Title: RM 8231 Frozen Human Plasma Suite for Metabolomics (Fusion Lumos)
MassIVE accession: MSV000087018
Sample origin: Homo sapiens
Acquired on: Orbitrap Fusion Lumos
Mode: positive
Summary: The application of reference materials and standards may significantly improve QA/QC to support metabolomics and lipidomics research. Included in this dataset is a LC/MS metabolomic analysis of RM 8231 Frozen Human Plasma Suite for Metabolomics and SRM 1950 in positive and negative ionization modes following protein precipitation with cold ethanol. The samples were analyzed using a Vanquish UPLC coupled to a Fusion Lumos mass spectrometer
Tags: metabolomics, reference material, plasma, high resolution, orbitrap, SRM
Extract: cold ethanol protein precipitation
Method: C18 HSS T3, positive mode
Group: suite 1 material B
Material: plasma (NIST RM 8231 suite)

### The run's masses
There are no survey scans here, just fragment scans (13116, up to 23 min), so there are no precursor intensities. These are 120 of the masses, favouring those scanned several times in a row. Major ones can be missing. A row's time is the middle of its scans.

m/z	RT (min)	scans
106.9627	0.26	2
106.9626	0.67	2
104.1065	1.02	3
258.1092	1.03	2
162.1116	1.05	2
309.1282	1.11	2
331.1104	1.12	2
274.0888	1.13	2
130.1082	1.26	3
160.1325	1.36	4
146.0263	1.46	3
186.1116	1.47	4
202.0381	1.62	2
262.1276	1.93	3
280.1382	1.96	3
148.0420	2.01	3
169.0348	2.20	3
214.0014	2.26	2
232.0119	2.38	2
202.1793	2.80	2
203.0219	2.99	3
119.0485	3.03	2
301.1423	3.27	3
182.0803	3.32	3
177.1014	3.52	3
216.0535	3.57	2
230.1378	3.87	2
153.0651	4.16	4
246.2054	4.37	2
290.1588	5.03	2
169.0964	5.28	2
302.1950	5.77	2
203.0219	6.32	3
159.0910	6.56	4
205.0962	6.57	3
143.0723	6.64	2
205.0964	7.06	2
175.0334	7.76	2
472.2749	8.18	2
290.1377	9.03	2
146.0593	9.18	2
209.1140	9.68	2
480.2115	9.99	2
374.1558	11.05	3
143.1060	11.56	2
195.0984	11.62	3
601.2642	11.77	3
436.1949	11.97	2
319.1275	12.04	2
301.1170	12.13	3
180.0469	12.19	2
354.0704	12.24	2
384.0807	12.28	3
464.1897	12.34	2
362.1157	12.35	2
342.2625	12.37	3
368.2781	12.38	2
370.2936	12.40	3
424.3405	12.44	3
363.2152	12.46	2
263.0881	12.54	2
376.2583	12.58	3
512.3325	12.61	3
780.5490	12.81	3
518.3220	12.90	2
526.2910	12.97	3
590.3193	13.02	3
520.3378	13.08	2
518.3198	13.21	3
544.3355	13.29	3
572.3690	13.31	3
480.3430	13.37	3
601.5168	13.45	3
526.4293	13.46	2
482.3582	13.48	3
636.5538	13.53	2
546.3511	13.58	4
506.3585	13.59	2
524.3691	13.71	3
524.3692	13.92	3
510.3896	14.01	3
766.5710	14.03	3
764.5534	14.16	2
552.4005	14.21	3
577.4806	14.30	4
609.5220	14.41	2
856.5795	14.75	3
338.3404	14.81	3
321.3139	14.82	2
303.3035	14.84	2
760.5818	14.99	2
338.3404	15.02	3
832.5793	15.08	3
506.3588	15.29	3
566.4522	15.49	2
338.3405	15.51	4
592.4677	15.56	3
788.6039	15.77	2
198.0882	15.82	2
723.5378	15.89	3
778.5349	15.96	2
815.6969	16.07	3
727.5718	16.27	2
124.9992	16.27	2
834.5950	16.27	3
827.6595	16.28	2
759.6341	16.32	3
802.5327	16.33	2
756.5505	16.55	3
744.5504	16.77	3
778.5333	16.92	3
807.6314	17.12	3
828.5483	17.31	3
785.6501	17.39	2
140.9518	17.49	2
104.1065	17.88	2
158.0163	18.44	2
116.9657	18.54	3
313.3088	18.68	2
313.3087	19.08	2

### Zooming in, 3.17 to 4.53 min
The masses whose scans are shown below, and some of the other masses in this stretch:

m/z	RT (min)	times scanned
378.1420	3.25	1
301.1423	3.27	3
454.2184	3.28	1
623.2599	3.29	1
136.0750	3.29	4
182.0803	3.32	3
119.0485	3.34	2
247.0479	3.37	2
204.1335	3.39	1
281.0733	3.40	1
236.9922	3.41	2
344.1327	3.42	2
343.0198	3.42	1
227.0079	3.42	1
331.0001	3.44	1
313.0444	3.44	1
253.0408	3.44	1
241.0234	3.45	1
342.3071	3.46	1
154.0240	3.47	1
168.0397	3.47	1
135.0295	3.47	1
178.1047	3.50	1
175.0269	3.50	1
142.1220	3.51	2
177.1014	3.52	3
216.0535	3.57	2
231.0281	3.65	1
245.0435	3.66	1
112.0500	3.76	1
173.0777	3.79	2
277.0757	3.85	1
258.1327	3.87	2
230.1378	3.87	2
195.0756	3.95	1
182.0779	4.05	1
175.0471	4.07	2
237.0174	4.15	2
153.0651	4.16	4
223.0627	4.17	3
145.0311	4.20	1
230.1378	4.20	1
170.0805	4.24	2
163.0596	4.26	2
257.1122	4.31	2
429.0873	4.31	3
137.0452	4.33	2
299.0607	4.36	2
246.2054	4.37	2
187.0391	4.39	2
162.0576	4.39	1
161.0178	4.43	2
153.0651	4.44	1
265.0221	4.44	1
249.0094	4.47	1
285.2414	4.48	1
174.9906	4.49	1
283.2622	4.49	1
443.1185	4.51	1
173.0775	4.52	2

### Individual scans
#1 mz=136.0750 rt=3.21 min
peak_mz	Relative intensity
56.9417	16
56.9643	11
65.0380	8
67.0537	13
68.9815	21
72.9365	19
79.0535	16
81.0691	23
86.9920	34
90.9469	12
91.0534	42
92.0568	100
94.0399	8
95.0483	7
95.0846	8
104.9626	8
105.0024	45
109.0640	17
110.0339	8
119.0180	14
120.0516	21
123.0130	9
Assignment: The ion is C8H10NO+. May be an in-source fragment. Some main peaks are unassigned, so the spectrum may be mixed.

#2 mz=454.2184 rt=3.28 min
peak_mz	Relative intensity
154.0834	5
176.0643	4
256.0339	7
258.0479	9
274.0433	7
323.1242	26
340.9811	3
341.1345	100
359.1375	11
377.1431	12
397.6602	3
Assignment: No annotation.

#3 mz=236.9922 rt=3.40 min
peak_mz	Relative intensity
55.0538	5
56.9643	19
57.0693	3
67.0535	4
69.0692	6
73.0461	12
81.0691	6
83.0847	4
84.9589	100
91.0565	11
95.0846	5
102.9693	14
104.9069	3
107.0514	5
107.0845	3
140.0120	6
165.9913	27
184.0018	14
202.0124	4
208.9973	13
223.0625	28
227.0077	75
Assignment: Mass differences fit CO to 208.9973.

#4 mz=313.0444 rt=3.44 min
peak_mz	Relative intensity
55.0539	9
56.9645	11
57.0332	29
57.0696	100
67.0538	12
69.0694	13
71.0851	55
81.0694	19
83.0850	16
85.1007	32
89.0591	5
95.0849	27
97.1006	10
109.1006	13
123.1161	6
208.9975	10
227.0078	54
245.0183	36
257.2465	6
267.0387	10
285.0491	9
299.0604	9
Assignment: Mass differences fit CH2O2 to 267.0387. By mass alone: 109.1006 C8H13+, 97.1006 C7H13+, 95.0849 C7H11+, 89.0591 C4H9O2+, 85.1007 C6H13+, 83.0850 C6H11+, 81.0694 C6H9+, 71.0851 C5H11+, 69.0694 C5H9+, 67.0538 C5H7+, 57.0696 C4H9+, 57.0332 C3H5O+, 55.0539 C4H7+.

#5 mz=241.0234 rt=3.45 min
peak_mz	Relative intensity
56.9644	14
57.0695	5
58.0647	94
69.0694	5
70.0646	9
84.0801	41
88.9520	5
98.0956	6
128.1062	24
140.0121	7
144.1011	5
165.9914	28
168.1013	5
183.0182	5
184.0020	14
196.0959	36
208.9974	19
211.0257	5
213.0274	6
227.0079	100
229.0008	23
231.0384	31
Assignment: Mass differences fit CH4O to 208.9974, C2H5NO2 to 165.9914. By mass alone: 58.0647 C3H8N+.

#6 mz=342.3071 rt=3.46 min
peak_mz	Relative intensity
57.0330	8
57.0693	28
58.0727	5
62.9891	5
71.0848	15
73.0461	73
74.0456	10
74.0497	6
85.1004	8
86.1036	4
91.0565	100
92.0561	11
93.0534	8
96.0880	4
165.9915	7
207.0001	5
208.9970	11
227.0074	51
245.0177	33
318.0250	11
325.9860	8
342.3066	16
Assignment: The ion is C21H41O3+. What was isolated is the M+1 isotope of that ion.

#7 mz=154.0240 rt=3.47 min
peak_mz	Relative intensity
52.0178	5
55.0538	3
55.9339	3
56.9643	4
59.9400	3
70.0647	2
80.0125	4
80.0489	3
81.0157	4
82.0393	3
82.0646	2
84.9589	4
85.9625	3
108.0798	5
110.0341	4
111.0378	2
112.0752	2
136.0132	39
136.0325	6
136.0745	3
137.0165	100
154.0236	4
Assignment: Tentative composition C5H4N3O3+. The call may need more than this one scan. Some main peaks are unassigned, so the spectrum may be mixed.

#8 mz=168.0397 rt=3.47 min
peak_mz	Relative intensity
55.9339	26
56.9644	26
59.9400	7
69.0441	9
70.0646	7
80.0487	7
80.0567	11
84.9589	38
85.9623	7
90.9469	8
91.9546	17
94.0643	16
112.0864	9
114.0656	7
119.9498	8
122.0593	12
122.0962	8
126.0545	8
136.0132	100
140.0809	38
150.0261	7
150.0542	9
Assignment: Mass differences fit CH4O to 136.0132. By mass alone: 80.0487 C5H6N+, 70.0646 C4H8N+, 69.0441 C3H5N2+.

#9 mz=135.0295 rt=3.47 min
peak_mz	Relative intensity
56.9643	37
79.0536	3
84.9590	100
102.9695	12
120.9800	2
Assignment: The ion is C5H3N4O+. This ion alone may not settle the call. Some main peaks are unassigned, so the spectrum may be mixed.

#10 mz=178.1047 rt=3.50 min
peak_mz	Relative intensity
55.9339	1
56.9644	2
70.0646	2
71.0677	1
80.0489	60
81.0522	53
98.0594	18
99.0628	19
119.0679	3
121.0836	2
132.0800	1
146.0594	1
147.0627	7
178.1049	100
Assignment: The ion is C10H13N2O+. What was isolated is the M+1 isotope of that ion.

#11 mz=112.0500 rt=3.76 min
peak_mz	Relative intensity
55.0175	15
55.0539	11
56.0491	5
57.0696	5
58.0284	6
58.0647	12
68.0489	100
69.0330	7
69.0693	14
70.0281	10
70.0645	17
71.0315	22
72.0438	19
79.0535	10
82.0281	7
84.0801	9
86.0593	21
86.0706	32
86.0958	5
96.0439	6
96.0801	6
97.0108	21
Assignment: The ion is C4H6N3O+. This scan alone may not settle the call. Some main peaks are unassigned, so the spectrum may be mixed.

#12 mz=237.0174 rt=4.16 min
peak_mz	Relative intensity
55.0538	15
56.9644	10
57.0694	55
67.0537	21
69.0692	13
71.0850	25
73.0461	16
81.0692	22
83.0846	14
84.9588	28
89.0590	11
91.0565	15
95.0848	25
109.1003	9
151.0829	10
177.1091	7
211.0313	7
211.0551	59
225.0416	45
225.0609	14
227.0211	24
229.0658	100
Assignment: By mass alone: 89.0590 C4H9O2+, 67.0537 C5H7+, 57.0694 C4H9+, 55.0538 C4H7+.

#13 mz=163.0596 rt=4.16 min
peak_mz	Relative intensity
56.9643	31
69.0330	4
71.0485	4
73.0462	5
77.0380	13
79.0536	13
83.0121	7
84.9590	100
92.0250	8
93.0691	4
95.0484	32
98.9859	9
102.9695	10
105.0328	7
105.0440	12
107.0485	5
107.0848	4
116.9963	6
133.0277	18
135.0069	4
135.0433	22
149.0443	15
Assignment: Tentative composition C6H11O5+. Some main peaks are unassigned, so the spectrum may be mixed.

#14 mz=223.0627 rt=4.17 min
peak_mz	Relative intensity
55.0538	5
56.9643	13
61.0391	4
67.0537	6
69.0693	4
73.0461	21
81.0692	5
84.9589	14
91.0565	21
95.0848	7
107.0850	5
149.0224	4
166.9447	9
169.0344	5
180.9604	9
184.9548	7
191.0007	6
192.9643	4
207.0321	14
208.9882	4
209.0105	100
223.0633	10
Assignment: By mass alone: 95.0848 C7H11+, 67.0537 C5H7+, 55.0538 C4H7+.

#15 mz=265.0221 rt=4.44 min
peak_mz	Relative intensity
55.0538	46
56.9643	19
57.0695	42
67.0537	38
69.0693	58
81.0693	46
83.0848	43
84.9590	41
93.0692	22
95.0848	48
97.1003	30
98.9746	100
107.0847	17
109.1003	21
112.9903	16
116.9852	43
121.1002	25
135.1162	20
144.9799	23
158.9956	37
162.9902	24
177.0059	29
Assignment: Mass differences fit C6H12O6 to 84.9590. By mass alone: 57.0695 C4H9+, 55.0538 C4H7+.

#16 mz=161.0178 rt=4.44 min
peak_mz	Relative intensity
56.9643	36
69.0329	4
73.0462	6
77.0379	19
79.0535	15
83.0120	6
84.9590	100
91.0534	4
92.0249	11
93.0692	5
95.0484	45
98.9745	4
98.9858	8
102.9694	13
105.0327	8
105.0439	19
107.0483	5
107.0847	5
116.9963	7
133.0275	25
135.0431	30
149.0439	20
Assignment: Likely inorganic or metal-containing ion. This scan alone may not settle the call.

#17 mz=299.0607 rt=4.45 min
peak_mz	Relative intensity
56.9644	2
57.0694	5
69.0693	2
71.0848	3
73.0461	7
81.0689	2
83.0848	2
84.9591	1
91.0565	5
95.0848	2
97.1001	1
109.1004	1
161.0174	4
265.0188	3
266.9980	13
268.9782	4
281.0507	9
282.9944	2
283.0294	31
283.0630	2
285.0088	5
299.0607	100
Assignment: By mass alone: 95.0848 C7H11+, 81.0689 C6H9+, 71.0848 C5H11+, 69.0693 C5H9+, 57.0694 C4H9+.

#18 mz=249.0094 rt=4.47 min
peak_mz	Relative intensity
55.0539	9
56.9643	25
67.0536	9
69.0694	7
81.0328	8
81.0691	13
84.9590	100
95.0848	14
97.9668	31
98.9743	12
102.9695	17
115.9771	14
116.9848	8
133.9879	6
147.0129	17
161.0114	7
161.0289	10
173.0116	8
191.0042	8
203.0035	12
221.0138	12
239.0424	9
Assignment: Mass differences fit CO to 221.0138, CH2O2 to 203.0035.

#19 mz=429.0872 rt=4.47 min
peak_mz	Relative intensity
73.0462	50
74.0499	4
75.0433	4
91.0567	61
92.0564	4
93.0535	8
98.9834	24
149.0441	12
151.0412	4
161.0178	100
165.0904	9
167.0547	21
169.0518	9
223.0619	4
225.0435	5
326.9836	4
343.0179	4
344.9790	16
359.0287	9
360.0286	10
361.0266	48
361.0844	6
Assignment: Likely siloxane background ion. This scan alone may not settle the call.

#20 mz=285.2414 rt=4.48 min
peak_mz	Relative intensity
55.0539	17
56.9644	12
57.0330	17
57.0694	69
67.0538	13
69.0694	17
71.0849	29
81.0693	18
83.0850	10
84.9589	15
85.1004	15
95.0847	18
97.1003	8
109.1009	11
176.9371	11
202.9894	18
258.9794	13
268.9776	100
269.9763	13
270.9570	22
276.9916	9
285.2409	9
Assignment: The ion is C17H33O3+.
Fragment ions: 55.0539 C4H7+; 57.0330 C3H5O+; 57.0694 C4H9+; 67.0538 C5H7+; 69.0694 C5H9+; 71.0849 C5H11+; 81.0693 C6H9+; 83.0850 C6H11+; 85.1004 C6H13+; 95.0847 C7H11+; 97.1003 C7H13+; 109.1009 C8H13+; 285.2409 C17H33O3+ precursor

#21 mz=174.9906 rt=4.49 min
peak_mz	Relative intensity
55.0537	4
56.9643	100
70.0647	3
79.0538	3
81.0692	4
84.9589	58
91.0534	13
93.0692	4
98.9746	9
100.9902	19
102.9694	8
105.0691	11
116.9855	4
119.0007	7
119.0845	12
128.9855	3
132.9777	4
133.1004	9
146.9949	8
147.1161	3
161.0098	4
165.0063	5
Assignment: Mass differences fit C2H2O3 to 100.9902.

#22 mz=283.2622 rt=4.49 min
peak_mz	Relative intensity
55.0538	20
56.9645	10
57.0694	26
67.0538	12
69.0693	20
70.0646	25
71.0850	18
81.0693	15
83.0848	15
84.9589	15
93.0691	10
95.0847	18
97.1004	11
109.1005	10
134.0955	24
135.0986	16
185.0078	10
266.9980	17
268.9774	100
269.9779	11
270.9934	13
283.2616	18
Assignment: By mass alone: 109.1005 C8H13+, 97.1004 C7H13+, 95.0847 C7H11+, 83.0848 C6H11+, 81.0693 C6H9+, 71.0850 C5H11+, 70.0646 C4H8N+, 69.0693 C5H9+, 67.0538 C5H7+, 57.0694 C4H9+, 55.0538 C4H7+.

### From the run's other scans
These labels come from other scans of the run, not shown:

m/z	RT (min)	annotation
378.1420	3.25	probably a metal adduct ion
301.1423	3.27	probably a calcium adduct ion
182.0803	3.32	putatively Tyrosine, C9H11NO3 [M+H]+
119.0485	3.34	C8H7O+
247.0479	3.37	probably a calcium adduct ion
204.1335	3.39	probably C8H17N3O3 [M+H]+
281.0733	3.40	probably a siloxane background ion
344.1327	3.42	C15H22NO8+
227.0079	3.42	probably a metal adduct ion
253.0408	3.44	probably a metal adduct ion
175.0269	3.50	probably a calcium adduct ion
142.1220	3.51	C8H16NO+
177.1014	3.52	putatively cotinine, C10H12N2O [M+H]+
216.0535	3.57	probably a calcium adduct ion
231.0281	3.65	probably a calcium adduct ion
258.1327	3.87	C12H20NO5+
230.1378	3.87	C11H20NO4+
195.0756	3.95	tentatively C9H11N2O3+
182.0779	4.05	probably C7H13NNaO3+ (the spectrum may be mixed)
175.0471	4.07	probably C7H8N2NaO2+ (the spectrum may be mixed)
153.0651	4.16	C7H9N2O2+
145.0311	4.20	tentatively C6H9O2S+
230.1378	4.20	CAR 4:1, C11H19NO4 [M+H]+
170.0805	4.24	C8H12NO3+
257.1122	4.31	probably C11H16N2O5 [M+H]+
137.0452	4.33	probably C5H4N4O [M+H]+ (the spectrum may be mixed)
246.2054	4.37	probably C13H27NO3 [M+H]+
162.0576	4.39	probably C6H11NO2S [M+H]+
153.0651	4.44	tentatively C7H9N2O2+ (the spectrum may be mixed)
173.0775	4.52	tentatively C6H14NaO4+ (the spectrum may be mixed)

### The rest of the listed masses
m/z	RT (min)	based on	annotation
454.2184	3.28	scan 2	unassigned
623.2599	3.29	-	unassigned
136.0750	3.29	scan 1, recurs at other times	probably C8H10NO+ (the spectrum may be mixed) (perhaps background, or a peak's tail)
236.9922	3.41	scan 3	unassigned
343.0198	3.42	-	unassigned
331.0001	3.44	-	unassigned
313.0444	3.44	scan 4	unassigned
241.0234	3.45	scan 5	unassigned
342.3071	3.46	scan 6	perhaps an isotope peak of C21H41O3+
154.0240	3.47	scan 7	tentatively C5H4N3O3+ (the spectrum may be mixed)
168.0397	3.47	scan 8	unassigned
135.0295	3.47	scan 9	probably C5H3N4O+ (the spectrum may be mixed)
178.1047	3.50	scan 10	perhaps an isotope peak of C10H13N2O+
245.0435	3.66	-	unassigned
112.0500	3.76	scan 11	probably C4H6N3O+ (the spectrum may be mixed)
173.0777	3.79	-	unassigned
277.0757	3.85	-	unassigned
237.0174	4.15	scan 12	unassigned
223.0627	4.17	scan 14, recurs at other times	unassigned (perhaps background, or a peak's tail)
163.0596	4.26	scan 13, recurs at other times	tentatively C6H11O5+ (the spectrum may be mixed) (perhaps background, or a peak's tail)
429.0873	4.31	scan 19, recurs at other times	probably a siloxane background ion (perhaps background, or a peak's tail)
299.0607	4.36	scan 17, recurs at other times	unassigned (perhaps background, or a peak's tail)
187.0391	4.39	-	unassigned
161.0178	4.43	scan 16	probably an inorganic or metal-containing ion
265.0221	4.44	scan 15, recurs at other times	unassigned (perhaps background, or a peak's tail)
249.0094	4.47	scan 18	unassigned
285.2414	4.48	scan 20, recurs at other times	C17H33O3+ (perhaps background, or a peak's tail)
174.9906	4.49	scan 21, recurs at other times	unassigned (perhaps background, or a peak's tail)
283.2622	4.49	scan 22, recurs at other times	unassigned (perhaps background, or a peak's tail)
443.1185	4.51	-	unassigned